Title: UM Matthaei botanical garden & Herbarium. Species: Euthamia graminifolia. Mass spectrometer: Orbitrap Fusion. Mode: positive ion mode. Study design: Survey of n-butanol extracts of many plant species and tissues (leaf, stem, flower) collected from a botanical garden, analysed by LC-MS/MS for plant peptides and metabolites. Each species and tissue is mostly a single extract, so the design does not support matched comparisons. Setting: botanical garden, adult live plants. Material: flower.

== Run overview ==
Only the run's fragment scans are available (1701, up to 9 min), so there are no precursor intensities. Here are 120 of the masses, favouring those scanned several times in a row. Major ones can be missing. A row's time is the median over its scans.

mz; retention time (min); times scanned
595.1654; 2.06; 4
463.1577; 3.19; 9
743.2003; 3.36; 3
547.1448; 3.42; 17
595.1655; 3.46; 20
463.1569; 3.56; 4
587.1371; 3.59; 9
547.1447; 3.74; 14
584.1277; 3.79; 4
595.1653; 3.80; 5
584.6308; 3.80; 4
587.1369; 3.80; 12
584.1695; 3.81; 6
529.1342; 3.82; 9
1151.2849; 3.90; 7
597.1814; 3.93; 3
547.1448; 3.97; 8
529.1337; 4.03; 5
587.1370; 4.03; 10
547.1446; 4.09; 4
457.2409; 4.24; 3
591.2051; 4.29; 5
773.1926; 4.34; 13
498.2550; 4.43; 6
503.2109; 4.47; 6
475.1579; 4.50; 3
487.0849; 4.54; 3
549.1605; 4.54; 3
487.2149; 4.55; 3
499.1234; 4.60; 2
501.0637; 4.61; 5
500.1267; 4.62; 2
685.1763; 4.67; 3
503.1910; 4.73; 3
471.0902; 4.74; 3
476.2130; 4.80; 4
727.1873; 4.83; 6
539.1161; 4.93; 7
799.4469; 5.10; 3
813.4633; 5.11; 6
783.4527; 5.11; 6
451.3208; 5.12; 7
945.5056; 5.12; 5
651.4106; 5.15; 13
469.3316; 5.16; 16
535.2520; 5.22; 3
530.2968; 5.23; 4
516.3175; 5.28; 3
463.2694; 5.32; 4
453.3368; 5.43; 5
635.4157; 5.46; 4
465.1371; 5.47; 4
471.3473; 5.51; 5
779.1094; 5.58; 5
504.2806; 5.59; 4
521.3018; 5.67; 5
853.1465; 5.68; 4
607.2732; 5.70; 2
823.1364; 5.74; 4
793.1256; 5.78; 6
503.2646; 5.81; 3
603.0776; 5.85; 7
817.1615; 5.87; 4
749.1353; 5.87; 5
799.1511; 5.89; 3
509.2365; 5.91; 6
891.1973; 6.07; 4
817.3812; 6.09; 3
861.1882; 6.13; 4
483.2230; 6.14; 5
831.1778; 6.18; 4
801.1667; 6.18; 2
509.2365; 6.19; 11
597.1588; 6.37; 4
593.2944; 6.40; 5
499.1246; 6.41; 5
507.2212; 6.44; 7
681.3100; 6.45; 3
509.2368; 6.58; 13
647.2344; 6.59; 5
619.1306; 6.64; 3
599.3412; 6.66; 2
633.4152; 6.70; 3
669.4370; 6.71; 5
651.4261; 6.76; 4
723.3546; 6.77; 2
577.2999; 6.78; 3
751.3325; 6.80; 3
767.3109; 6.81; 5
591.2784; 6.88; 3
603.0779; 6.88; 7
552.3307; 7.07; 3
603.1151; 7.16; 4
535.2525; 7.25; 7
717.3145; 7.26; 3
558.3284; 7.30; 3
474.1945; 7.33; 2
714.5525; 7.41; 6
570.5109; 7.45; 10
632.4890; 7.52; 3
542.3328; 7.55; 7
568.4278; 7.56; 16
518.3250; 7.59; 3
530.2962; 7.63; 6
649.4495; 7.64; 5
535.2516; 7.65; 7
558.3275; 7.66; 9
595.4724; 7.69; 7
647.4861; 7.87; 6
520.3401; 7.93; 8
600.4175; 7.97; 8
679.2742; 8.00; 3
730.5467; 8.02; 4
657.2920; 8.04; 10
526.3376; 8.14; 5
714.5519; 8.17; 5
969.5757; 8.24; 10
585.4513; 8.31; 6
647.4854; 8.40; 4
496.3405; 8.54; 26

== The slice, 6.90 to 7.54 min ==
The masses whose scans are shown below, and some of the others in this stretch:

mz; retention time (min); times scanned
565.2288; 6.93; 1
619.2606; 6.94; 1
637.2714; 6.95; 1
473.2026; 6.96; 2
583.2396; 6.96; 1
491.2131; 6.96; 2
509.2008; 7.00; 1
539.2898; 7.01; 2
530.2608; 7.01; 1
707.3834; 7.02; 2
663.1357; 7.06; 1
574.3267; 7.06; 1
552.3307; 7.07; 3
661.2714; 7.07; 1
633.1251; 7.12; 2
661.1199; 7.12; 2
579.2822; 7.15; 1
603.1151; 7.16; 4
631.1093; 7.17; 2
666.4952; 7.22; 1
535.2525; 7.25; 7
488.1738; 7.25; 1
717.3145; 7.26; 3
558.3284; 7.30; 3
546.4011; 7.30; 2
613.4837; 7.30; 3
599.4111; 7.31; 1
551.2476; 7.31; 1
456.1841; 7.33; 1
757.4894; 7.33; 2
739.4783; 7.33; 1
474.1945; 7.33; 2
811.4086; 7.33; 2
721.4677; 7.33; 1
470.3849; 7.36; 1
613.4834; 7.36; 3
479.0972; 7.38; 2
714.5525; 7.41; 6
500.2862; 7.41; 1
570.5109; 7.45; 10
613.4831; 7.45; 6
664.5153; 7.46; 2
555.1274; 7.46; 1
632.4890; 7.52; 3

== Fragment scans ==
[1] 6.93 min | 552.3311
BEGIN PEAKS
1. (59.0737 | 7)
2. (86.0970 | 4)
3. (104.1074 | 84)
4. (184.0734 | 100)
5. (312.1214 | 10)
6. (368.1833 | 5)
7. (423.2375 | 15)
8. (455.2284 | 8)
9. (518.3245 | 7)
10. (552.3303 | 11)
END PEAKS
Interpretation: Tentatively the lipid LPC 18:2;O2 (C26H50NO9P, [M+H]+). Confidence 0.59.
Peak formulas, by exact mass:
86.0970 C5H12N+
104.1074 C5H14NO+
184.0734 C5H15NO4P+
312.1214 C11H23NO7P+
368.1833 C15H31NO7P+ loss of C11H20O2
552.3303 C26H51NO9P+ precursor

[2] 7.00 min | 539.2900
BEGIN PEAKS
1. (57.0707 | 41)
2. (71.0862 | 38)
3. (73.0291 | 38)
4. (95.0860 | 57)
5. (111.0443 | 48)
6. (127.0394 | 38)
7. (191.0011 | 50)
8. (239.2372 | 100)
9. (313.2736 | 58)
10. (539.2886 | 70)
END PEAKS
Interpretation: Fragments with one fitting formula: 127.0394 C6H7O3+, 111.0443 C6H7O2+, 95.0860 C7H11+, 73.0291 C3H5O2+, 71.0862 C5H11+. Tentative formulas, best first: C26H43N4O6S+, score 0.13.

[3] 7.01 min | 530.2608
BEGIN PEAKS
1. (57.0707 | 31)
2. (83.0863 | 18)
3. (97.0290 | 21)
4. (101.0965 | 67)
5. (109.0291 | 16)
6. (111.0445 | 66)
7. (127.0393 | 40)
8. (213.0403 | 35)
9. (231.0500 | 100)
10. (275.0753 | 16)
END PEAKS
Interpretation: Tentative formulas, best first: C25H40NO11+, score 0.55. Top candidate: [M+NH4]+ of C25H36O11. Assuming C25H40NO11+: fragments: 231.0500 C9H11O7+, 213.0403 C9H9O6+, 127.0393 C6H7O3+, 111.0445 C6H7O2+, 109.0291 C6H5O2+, 101.0965 C6H13O+, 97.0290 C5H5O2+, 83.0863 C6H11+, 57.0707 C4H9+.

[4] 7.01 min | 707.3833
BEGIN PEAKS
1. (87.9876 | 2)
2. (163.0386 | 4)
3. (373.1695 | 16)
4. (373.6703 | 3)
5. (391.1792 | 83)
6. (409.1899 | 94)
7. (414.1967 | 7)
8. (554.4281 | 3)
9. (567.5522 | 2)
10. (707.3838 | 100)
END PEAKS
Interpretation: Best ion formula, uncertain: C38H57O12+. The selected precursor is its M+2 isotope peak.

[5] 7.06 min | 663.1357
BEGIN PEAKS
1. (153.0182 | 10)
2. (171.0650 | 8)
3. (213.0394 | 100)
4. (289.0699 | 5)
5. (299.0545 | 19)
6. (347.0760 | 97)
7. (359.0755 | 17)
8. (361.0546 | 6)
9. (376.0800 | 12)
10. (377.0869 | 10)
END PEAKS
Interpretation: Tentative formulas, best first: C33H27O15+, score 0.82. Top candidate: [M+H]+ of C33H26O15. Assuming C33H27O15+: assigned product ions: 377.0869 C18H17O9+, 361.0546 C17H13O9+, 359.0755 C18H15O8+, 347.0760 C17H15O8+, 299.0545 C16H11O6+, 289.0699 C15H13O6+, 213.0394 C9H9O6+, 171.0650 C8H11O4+, 153.0182 C7H5O4+.

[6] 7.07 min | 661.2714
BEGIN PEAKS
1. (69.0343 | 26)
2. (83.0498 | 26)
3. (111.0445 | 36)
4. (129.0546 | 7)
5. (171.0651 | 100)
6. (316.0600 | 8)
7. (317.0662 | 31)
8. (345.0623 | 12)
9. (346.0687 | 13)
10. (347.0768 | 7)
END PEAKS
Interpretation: Fragments with one fitting formula: 129.0546 C6H9O3+, 111.0445 C6H7O2+, 83.0498 C5H7O+.

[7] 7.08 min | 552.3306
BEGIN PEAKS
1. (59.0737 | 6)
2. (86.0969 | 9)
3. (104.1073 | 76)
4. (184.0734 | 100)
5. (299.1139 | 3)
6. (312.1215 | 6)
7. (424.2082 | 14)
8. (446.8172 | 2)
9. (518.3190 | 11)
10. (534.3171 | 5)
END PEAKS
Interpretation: Tentatively the lipid LPC 18:2;O2 (C26H50NO9P, [M+H]+). Confidence 0.89.
Peak formulas, by exact mass:
86.0969 C5H12N+
104.1073 C5H14NO+
184.0734 C5H15NO4P+
312.1215 C11H23NO7P+

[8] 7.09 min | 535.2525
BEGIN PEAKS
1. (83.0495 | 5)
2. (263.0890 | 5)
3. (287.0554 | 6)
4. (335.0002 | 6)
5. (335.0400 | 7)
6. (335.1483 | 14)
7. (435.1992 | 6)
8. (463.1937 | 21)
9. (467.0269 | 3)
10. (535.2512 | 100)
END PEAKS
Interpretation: C26H40NaO10+; most likely C26H40O10 as [M+Na]+. No structure assigned. A better scan would help confirm this. Confidence 0.89.
Peak formulas, by exact mass:
83.0495 C5H7O+
263.0890 C12H16NaO5+
287.0554 C15H11O6+
335.1483 C18H23O6+
435.1992 C21H32NaO8+ loss of C5H8O2
463.1937 C22H32NaO9+ loss of C4H8O
535.2512 C26H40NaO10+ precursor

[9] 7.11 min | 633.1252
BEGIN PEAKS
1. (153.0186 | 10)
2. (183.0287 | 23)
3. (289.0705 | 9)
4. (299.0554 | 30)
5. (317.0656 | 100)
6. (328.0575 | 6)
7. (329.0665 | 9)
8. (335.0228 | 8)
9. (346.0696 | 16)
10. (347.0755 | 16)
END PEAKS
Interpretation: Best ion formula, uncertain: C32H25O14+. Confidence 0.71.
Peak formulas, by exact mass:
153.0186 C7H5O4+
183.0287 C8H7O5+
289.0705 C15H13O6+
299.0554 C16H11O6+
317.0656 C16H13O7+
329.0665 C17H13O7+
346.0696 C17H14O8+•
347.0755 C17H15O8+

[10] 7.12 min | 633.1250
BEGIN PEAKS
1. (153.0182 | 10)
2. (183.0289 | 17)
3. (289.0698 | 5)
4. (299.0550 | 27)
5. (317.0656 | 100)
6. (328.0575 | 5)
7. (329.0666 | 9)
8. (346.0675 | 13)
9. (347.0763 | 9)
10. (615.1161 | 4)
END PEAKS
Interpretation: Best ion formula, uncertain: C32H25O14+. Confidence 0.71.
Peak formulas, by exact mass:
153.0182 C7H5O4+
183.0289 C8H7O5+
299.0550 C16H11O6+
317.0656 C16H13O7+
329.0666 C17H13O7+
346.0675 C17H14O8+•
347.0763 C17H15O8+

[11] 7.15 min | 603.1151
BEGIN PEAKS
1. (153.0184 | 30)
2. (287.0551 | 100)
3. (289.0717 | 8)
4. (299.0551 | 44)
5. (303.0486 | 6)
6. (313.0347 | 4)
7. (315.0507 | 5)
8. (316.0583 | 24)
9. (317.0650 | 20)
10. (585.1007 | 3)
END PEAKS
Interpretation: Tentative formulas, best first: C31H23O13+, score 0.85. Top candidate: [M+H]+ of C31H22O13. Assuming C31H23O13+: fragment formulas: 317.0650 C16H13O7+, 315.0507 C16H11O7+, 299.0551 C16H11O6+, 289.0717 C15H13O6+, 287.0551 C15H11O6+, 153.0184 C7H5O4+.

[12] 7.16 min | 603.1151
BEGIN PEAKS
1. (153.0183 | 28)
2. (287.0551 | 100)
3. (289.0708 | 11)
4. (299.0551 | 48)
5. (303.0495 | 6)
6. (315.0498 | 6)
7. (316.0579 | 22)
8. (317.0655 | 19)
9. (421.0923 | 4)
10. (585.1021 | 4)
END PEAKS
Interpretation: Tentative formulas, best first: C31H23O13+, score 0.84. Top candidate: [M+H]+ of C31H22O13. Assuming C31H23O13+: fragments: 585.1021 C31H21O12+, 317.0655 C16H13O7+, 315.0498 C16H11O7+, 303.0495 C15H11O7+, 299.0551 C16H11O6+, 289.0708 C15H13O6+, 287.0551 C15H11O6+, 153.0183 C7H5O4+.

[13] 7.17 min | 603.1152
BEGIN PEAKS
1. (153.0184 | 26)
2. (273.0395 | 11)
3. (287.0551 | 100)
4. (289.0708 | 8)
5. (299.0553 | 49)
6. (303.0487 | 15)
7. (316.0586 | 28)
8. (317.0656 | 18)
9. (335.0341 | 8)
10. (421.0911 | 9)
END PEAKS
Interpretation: Tentative formulas, best first: C26H28NaO13S+, score 0.14.

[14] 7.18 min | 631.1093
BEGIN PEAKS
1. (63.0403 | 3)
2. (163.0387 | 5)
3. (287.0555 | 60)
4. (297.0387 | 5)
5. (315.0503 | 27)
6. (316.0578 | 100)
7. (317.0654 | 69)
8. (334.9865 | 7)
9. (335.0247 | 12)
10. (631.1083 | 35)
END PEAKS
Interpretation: Best ion formula, uncertain: C32H23O14+. Confidence 0.80.
Peak formulas, by exact mass:
163.0387 C9H7O3+
287.0555 C15H11O6+
297.0387 C16H9O6+
315.0503 C16H11O7+
316.0578 C16H12O7+•
317.0654 C16H13O7+
335.0247 C11H11O12+
631.1083 C32H23O14+ precursor

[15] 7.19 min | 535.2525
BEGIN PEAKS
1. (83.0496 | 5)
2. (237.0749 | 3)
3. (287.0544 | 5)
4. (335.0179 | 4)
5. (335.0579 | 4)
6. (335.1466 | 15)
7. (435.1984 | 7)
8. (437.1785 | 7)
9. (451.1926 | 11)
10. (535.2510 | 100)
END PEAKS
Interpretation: C26H40NaO10+; most likely C26H40O10 as [M+Na]+. No structure assigned. Confidence 0.95.
Peak formulas, by exact mass:
83.0496 C5H7O+
287.0544 C15H11O6+
335.1466 C16H24NaO6+
435.1984 C21H32NaO8+ loss of C5H8O2
437.1785 C20H30NaO9+ loss of C6H10O
535.2510 C26H40NaO10+ precursor

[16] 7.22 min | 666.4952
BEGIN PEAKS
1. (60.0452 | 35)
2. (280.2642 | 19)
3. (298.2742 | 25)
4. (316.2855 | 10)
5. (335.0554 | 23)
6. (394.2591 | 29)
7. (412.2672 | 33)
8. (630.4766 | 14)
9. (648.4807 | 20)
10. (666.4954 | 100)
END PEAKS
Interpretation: Not annotated.

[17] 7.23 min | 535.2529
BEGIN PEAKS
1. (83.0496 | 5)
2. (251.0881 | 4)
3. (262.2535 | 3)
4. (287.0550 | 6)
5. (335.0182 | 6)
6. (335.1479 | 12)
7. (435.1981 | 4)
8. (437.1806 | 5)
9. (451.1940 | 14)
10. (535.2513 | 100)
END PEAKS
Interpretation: C26H40NaO10+; most likely C26H40O10 as [M+Na]+. No structure assigned. Confidence 0.94.
Peak formulas, by exact mass:
83.0496 C5H7O+
287.0550 C15H11O6+
335.1479 C16H24NaO6+
435.1981 C21H32NaO8+ loss of C5H8O2
437.1806 C22H29O9+
451.1940 C21H32NaO9+ loss of C5H8O
535.2513 C26H40NaO10+ precursor

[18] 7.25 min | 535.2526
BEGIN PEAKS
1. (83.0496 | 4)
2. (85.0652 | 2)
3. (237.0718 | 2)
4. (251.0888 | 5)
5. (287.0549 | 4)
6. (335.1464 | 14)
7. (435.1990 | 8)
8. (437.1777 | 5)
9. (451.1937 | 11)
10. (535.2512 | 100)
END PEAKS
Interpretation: C26H40NaO10+; most likely C26H40O10 as [M+Na]+. No structure assigned. Confidence 0.95.
Peak formulas, by exact mass:
83.0496 C5H7O+
85.0652 C5H9O+
251.0888 C11H16NaO5+
287.0549 C15H11O6+
335.1464 C16H24NaO6+
435.1990 C21H32NaO8+ loss of C5H8O2
437.1777 C20H30NaO9+ loss of C6H10O
451.1937 C21H32NaO9+ loss of C5H8O
535.2512 C26H40NaO10+ precursor

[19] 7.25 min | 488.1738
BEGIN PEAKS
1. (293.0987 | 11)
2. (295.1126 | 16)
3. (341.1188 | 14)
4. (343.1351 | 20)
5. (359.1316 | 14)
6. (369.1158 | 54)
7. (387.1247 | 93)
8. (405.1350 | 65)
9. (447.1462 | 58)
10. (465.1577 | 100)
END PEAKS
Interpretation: Precursor loses C5H7NO3 to 359.1316.

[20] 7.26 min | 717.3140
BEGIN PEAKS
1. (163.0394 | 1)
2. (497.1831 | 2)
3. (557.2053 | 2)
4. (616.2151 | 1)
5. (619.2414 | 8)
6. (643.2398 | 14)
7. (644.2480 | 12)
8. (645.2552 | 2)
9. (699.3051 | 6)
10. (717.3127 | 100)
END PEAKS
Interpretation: Precursor loses H2O to 699.3051. Tentative formulas, best first: C38H45N4O10+, score 0.26.

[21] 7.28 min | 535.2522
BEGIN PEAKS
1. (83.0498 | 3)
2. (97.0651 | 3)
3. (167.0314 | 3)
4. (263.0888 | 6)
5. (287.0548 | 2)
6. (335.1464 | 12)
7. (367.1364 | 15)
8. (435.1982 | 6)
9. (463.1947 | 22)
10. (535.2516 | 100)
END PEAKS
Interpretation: C26H40NaO10+; most likely C26H40O10 as [M+Na]+. No structure assigned. Confidence 0.99.
Possible structures for C26H40O10 [M+Na]+ (probability):
C=CC(C)(CC=CC(C)(C)OO)OC1OC(CO)C(OC(=O)C(C)=CC)C(OC(=O)C(C)=CC)C1O, p=0.10
C=CC(C)(CCC(OO)C(=C)C)OC1OC(CO)C(OC(=O)C(C)=CC)C(OC(=O)C(C)=CC)C1O, p=0.03
something else, p=0.87
Peak formulas, by exact mass:
83.0498 C5H7O+
97.0651 C6H9O+
167.0314 C6H8NaO4+
263.0888 C12H16NaO5+
287.0548 C15H11O6+
335.1464 C16H24NaO6+
367.1364 C16H24NaO8+ loss of C10H16O2
435.1982 C21H32NaO8+ loss of C5H8O2
463.1947 C22H32NaO9+ loss of C4H8O
535.2516 C26H40NaO10+ precursor

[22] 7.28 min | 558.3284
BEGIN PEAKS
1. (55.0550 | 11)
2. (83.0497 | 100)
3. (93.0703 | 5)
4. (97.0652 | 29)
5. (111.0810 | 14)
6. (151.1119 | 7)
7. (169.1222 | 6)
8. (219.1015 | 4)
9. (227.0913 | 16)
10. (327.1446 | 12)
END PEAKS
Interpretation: C28H48NO10+; most likely C28H44O10 as [M+NH4]+. No structure assigned. Confidence 0.95. Class: Saccharolipids.
Peak formulas, by exact mass:
55.0550 C4H7+
83.0497 C5H7O+
93.0703 C7H9+
97.0652 C6H9O+
111.0810 C7H11O+
151.1119 C10H15O+
169.1222 C10H17O2+
219.1015 C13H15O3+
227.0913 C11H15O5+
327.1446 C16H23O7+

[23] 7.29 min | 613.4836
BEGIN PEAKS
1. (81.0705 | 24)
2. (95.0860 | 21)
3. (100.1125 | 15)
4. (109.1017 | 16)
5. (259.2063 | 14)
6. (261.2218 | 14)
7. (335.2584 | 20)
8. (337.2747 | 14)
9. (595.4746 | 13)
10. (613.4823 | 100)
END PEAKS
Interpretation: C39H65O5+; most likely C39H64O5 as [M+H]+. No structure assigned. Confidence 0.92.
Peak formulas, by exact mass:
81.0705 C6H9+
95.0860 C7H11+
109.1017 C8H13+
259.2063 C18H27O+
261.2218 C18H29O+
335.2584 C21H35O3+
337.2747 C21H37O3+
595.4746 C39H63O4+ loss of H2O
613.4823 C39H65O5+ precursor

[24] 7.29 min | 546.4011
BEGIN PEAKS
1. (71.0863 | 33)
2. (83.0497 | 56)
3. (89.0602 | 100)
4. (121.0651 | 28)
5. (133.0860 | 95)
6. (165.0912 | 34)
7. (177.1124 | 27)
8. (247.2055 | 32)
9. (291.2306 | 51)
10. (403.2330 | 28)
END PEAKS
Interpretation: Tentatively CCCCCCCCCc1ccc(OCCOCCOCCOCCOCCOCCOCCO)cc1 or a related isomer (C29H52O8, [M+NH4]+). Confidence 0.51.
Possible structures for C29H52O8 [M+NH4]+ (probability):
CCCCCCCCCc1ccc(OCCOCCOCCOCCOCCOCCOCCO)cc1, p=0.21
CCCCCCC(C)(C)c1ccc(OCCOCCOCCOCCOCCOCCOCCO)cc1, p=0.18
something else, p=0.61
Peak formulas, by exact mass:
71.0863 C5H11+
83.0497 C5H7O+
121.0651 C8H9O+
165.0912 C10H13O2+
247.2055 C17H27O+
403.2330 C20H35O8+ loss of C9H21N

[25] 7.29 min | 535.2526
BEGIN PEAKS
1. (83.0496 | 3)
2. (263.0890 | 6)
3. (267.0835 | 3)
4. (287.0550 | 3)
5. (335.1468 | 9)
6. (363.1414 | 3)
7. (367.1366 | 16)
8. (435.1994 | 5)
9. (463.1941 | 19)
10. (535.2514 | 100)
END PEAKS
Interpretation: C26H40NaO10+; most likely C26H40O10 as [M+Na]+. No structure assigned. Confidence 0.99.
Possible structures for C26H40O10 [M+Na]+ (probability):
C=CC(C)(CC=CC(C)(C)OO)OC1OC(CO)C(OC(=O)C(C)=CC)C(OC(=O)C(C)=CC)C1O, p=0.10
C=CC(C)(CCC(OO)C(=C)C)OC1OC(CO)C(OC(=O)C(C)=CC)C(OC(=O)C(C)=CC)C1O, p=0.03
something else, p=0.87
Peak formulas, by exact mass:
83.0496 C5H7O+
263.0890 C12H16NaO5+
267.0835 C11H16NaO6+
287.0550 C15H11O6+
335.1468 C16H24NaO6+
363.1414 C17H24NaO7+ loss of C9H16O3
367.1366 C16H24NaO8+ loss of C10H16O2
435.1994 C21H32NaO8+ loss of C5H8O2
463.1941 C22H32NaO9+ loss of C4H8O
535.2514 C26H40NaO10+ precursor

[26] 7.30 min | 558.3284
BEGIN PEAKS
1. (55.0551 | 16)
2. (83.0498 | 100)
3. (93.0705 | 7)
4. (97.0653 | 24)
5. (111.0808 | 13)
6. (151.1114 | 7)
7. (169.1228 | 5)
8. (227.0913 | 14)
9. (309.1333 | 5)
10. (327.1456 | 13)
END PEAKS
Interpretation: C28H48NO10+; most likely C28H44O10 as [M+NH4]+. No structure assigned. Confidence 0.96. Class: Saccharolipids.
Peak formulas, by exact mass:
55.0551 C4H7+
83.0498 C5H7O+
93.0705 C7H9+
97.0653 C6H9O+
111.0808 C7H11O+
151.1114 C10H15O+
169.1228 C10H17O2+
227.0913 C11H15O5+
309.1333 C16H21O6+

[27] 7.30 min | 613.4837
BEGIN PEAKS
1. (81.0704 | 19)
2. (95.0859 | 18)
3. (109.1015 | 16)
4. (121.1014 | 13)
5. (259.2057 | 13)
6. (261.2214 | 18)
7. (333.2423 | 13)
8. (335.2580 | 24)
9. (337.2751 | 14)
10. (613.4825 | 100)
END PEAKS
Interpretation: C39H65O5+; most likely C39H64O5 as [M+H]+. No structure assigned. Confidence 0.94. Class: Glycerolipids.
Peak formulas, by exact mass:
81.0704 C6H9+
95.0859 C7H11+
109.1015 C8H13+
121.1014 C9H13+
259.2057 C18H27O+
261.2214 C18H29O+
333.2423 C21H33O3+
335.2580 C21H35O3+
337.2751 C21H37O3+
613.4825 C39H65O5+ precursor

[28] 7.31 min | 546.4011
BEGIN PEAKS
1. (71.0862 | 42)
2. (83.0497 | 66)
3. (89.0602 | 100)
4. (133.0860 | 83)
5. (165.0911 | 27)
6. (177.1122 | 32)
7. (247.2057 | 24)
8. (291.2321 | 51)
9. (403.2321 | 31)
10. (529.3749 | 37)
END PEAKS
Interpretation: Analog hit: Nonoxynol-9 | CCCCCCCCCc1ccc(OCCOCCOCCOCCOCCOCCOCCOCCOCCO)cc1 | [M+NH4]+ | delta -88.0524 | -C4H8O2. (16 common, 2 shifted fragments) Ion C29H56NO8+, neutral C29H52O8. The scaffold is a hypothesis.
Peak formulas, by exact mass:
71.0862 C5H11+
165.0911 C10H13O2+
247.2057 C17H27O+
291.2321 C19H31O2+
403.2321 C20H35O8+ loss of C9H21N
529.3749 C29H53O8+ loss of NH3

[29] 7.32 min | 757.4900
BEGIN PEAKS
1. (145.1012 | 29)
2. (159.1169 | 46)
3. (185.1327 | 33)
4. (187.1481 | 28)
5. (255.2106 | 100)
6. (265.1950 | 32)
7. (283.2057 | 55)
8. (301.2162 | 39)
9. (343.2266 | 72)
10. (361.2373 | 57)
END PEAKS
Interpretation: Composition C44H69O10+; not identified further. Confidence 0.98.
Peak formulas, by exact mass:
145.1012 C11H13+
159.1169 C12H15+
185.1327 C14H17+
187.1481 C14H19+
255.2106 C19H27+
265.1950 C20H25+
283.2057 C20H27O+
301.2162 C20H29O2+
343.2266 C22H31O3+
361.2373 C22H33O4+

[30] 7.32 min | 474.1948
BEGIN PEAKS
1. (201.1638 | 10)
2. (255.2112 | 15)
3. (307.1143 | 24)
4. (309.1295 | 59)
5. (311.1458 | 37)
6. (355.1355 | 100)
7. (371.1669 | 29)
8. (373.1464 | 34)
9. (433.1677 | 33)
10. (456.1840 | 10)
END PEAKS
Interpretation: Unknown.

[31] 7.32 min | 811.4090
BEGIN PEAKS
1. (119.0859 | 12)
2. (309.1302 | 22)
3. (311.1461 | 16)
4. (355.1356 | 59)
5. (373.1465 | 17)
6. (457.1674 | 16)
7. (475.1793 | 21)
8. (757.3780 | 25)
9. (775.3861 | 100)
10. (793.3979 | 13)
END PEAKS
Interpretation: Precursor loses H2O to 793.3979, 3 H2O to 757.3780. Fragments with one fitting formula: 119.0859 C9H11+.

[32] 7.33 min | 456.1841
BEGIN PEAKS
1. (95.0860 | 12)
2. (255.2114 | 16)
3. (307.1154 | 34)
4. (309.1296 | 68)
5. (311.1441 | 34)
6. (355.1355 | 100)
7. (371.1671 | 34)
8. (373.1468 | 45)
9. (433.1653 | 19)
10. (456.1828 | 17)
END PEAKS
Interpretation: Fragments with one fitting formula: 95.0860 C7H11+.

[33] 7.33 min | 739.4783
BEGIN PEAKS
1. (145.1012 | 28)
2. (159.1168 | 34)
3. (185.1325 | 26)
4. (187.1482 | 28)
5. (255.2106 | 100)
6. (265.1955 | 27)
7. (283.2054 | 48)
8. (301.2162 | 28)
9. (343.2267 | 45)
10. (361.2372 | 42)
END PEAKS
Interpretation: Best ion formula, uncertain: C44H67O9+. This ion alone may not settle the call. Confidence 0.70.
Peak formulas, by exact mass:
145.1012 C11H13+
159.1168 C12H15+
185.1325 C14H17+
187.1482 C14H19+
255.2106 C19H27+
265.1955 C20H25+
283.2054 C20H27O+
301.2162 C20H29O2+
343.2267 C22H31O3+
361.2372 C22H33O4+

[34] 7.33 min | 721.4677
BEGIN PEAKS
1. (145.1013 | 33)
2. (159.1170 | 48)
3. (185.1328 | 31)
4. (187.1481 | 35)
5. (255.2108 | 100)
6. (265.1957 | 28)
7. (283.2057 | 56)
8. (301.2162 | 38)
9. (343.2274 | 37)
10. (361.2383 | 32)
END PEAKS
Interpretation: Best ion formula, uncertain: C44H65O8+. Confidence 0.72.
Peak formulas, by exact mass:
145.1013 C11H13+
159.1170 C12H15+
185.1328 C14H17+
187.1481 C14H19+
255.2108 C19H27+
265.1957 C20H25+
283.2057 C20H27O+
301.2162 C20H29O2+
343.2274 C22H31O3+
361.2383 C22H33O4+

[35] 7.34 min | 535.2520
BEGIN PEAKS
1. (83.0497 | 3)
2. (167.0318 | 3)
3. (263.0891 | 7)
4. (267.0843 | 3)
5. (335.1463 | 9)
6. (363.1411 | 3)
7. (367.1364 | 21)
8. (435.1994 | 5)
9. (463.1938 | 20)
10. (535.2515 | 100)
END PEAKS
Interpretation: C26H40NaO10+; most likely C26H40O10 as [M+Na]+. No structure assigned. Confidence 0.99.
Possible structures for C26H40O10 [M+Na]+ (probability):
C=CC(C)(CC=CC(C)(C)OO)OC1OC(CO)C(OC(=O)C(C)=CC)C(OC(=O)C(C)=CC)C1O, p=0.10
C=CC(C)(CCC(OO)C(=C)C)OC1OC(CO)C(OC(=O)C(C)=CC)C(OC(=O)C(C)=CC)C1O, p=0.03
something else, p=0.87
Peak formulas, by exact mass:
83.0497 C5H7O+
167.0318 C6H8NaO4+
263.0891 C12H16NaO5+
267.0843 C11H16NaO6+
335.1463 C16H24NaO6+
363.1411 C17H24NaO7+ loss of C9H16O3
367.1364 C16H24NaO8+ loss of C10H16O2
435.1994 C21H32NaO8+ loss of C5H8O2
463.1938 C22H32NaO9+ loss of C4H8O
535.2515 C26H40NaO10+ precursor

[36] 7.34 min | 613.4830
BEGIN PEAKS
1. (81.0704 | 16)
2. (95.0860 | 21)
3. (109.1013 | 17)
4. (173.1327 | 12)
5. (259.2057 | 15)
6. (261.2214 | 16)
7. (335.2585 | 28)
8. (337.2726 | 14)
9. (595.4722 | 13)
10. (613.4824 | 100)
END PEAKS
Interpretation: C39H65O5+; most likely C39H64O5 as [M+H]+. No structure assigned. Confidence 0.96.
Peak formulas, by exact mass:
81.0704 C6H9+
95.0860 C7H11+
109.1013 C8H13+
173.1327 C13H17+
259.2057 C18H27O+
261.2214 C18H29O+
335.2585 C21H35O3+
595.4722 C39H63O4+ loss of H2O
613.4824 C39H65O5+ precursor

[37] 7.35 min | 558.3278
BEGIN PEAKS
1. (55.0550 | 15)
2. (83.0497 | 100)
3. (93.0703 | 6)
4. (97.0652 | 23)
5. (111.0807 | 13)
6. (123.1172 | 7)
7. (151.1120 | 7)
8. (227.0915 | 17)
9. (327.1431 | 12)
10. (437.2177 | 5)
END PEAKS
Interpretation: C28H48NO10+; most likely C28H44O10 as [M+NH4]+. No structure assigned. Confidence 0.96.
Peak formulas, by exact mass:
55.0550 C4H7+
83.0497 C5H7O+
93.0703 C7H9+
97.0652 C6H9O+
111.0807 C7H11O+
123.1172 C9H15+
151.1120 C10H15O+
227.0915 C11H15O5+
327.1431 C16H23O7+

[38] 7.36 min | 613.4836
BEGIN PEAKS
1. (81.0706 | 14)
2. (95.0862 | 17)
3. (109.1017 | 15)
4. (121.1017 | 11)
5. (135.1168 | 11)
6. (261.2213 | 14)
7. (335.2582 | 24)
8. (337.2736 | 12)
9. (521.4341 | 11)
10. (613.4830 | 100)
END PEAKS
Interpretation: C39H65O5+; most likely C39H64O5 as [M+H]+. No structure assigned. Confidence 0.97.
Peak formulas, by exact mass:
81.0706 C6H9+
95.0862 C7H11+
109.1017 C8H13+
121.1017 C9H13+
135.1168 C10H15+
261.2213 C18H29O+
335.2582 C21H35O3+
337.2736 C21H37O3+
521.4341 C36H57O2+ loss of C3H8O3
613.4830 C39H65O5+ precursor

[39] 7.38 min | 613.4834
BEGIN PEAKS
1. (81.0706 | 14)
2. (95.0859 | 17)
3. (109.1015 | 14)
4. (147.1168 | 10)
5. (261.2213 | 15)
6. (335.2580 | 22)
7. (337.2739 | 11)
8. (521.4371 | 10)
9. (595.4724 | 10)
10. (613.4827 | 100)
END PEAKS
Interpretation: C39H65O5+; most likely C39H64O5 as [M+H]+. No structure assigned. Confidence 0.98.
Peak formulas, by exact mass:
81.0706 C6H9+
95.0859 C7H11+
109.1015 C8H13+
147.1168 C11H15+
261.2213 C18H29O+
335.2580 C21H35O3+
337.2739 C21H37O3+
521.4371 C36H57O2+ loss of C3H8O3
595.4724 C39H63O4+ loss of H2O
613.4827 C39H65O5+ precursor

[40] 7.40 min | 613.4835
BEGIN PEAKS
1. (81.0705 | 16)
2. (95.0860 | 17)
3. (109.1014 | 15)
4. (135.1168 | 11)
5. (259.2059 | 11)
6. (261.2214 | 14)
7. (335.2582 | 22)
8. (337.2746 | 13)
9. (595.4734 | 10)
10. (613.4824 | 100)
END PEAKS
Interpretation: C39H65O5+; most likely C39H64O5 as [M+H]+. No structure assigned. Confidence 0.98.
Peak formulas, by exact mass:
81.0705 C6H9+
95.0860 C7H11+
109.1014 C8H13+
135.1168 C10H15+
259.2059 C18H27O+
261.2214 C18H29O+
335.2582 C21H35O3+
337.2746 C21H37O3+
595.4734 C39H63O4+ loss of H2O
613.4824 C39H65O5+ precursor

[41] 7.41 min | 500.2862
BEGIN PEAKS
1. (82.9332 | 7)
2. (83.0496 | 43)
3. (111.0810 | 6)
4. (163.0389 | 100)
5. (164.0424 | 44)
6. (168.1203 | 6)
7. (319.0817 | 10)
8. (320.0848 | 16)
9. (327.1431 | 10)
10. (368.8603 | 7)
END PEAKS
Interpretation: Best ion formula, uncertain: C25H42NO9+. Confidence 0.74.
Peak formulas, by exact mass:
83.0496 C5H7O+
111.0810 C7H11O+
163.0389 C9H7O3+
327.1431 C16H23O7+ loss of C9H19NO2

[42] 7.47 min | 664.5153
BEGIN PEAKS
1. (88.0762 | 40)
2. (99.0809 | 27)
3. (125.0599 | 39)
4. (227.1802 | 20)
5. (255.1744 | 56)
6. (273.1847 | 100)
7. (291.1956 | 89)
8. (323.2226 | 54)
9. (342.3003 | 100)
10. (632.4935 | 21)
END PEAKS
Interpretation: Tentative formulas, best first: C39H70NO7+, score 0.87. Top candidate: [M+H]+ of C39H69NO7. Assuming C39H70NO7+: peaks explained: 342.3003 C20H40NO3+, 323.2226 C19H31O4+, 291.1956 C18H27O3+, 273.1847 C18H25O2+, 255.1744 C18H23O+, 227.1802 C17H23+, 125.0599 C7H9O2+, 99.0809 C6H11O+, 88.0762 C4H10NO+.

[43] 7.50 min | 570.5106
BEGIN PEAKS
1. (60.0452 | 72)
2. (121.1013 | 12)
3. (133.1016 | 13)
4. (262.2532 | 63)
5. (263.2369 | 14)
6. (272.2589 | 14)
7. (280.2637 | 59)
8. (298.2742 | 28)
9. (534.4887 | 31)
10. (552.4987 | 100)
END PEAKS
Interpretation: C34H68NO5+; most likely C34H67NO5 as [M+H]+. No structure assigned. Confidence 0.99.
Peak formulas, by exact mass:
60.0452 C2H6NO+
121.1013 C9H13+
133.1016 C10H13+
262.2532 C18H32N+
263.2369 C18H31O+
272.2589 C16H34NO2+
280.2637 C18H34NO+
298.2742 C18H36NO2+
534.4887 C34H64NO3+ loss of 2 H2O
552.4987 C34H66NO4+ loss of H2O

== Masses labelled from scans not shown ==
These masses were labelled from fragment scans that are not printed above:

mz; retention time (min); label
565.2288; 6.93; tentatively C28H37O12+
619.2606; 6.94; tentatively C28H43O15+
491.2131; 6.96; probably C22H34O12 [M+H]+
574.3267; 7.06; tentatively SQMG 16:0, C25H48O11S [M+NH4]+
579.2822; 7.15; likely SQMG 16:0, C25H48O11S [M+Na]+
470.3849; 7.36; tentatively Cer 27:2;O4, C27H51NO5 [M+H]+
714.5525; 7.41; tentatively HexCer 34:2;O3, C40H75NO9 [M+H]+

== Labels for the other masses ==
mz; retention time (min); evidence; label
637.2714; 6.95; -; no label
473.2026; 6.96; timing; probably [M+H-H2O]+ of the molecule that gives 491.2131 (C22H34O12)
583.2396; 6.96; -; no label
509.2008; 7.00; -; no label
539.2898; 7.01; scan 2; no label
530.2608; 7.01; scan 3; no label
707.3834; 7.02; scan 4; perhaps an isotope peak of C38H57O12+
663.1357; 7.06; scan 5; no label
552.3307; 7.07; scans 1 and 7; tentatively LPC 18:2;O2, C26H50NO9P [M+H]+
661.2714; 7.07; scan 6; no label
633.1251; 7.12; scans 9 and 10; tentatively C32H25O14+
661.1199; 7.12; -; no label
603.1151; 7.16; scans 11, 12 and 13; no label
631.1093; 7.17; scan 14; tentatively C32H23O14+
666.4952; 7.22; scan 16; no label
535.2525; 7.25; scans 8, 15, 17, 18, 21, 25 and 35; probably C26H40O10 [M+Na]+
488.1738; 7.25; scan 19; no label
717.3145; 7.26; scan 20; no label
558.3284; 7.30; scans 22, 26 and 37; probably C28H44O10 [M+NH4]+
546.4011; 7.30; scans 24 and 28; tentatively CCCCCCCCCc1ccc(OCCOCCOCCOCCOCCOCCOCCO)cc1 or an isomer, C29H52O8 [M+NH4]+, usually a lab contaminant
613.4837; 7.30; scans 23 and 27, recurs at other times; probably C39H64O5 [M+H]+ (perhaps background, or a peak's tail)
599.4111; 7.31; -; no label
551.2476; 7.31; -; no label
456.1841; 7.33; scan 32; no label
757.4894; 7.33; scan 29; C44H69O10+
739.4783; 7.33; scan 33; tentatively C44H67O9+
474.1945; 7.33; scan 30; no label
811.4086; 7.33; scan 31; no label
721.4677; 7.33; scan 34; tentatively C44H65O8+
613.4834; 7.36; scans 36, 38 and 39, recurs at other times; probably C39H64O5 [M+H]+ (perhaps background, or a peak's tail)
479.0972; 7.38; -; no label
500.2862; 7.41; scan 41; tentatively C25H42NO9+
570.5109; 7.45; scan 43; probably C34H67NO5 [M+H]+
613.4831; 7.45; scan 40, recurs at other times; probably C39H64O5 [M+H]+ (perhaps background, or a peak's tail)
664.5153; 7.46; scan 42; no label
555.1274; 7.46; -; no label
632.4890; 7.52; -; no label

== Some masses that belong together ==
- At 6.96 min, 2 masses probably come from one molecule, C22H34O12: 491.2131 [M+H]+ and 473.2026 [M+H-H2O]+.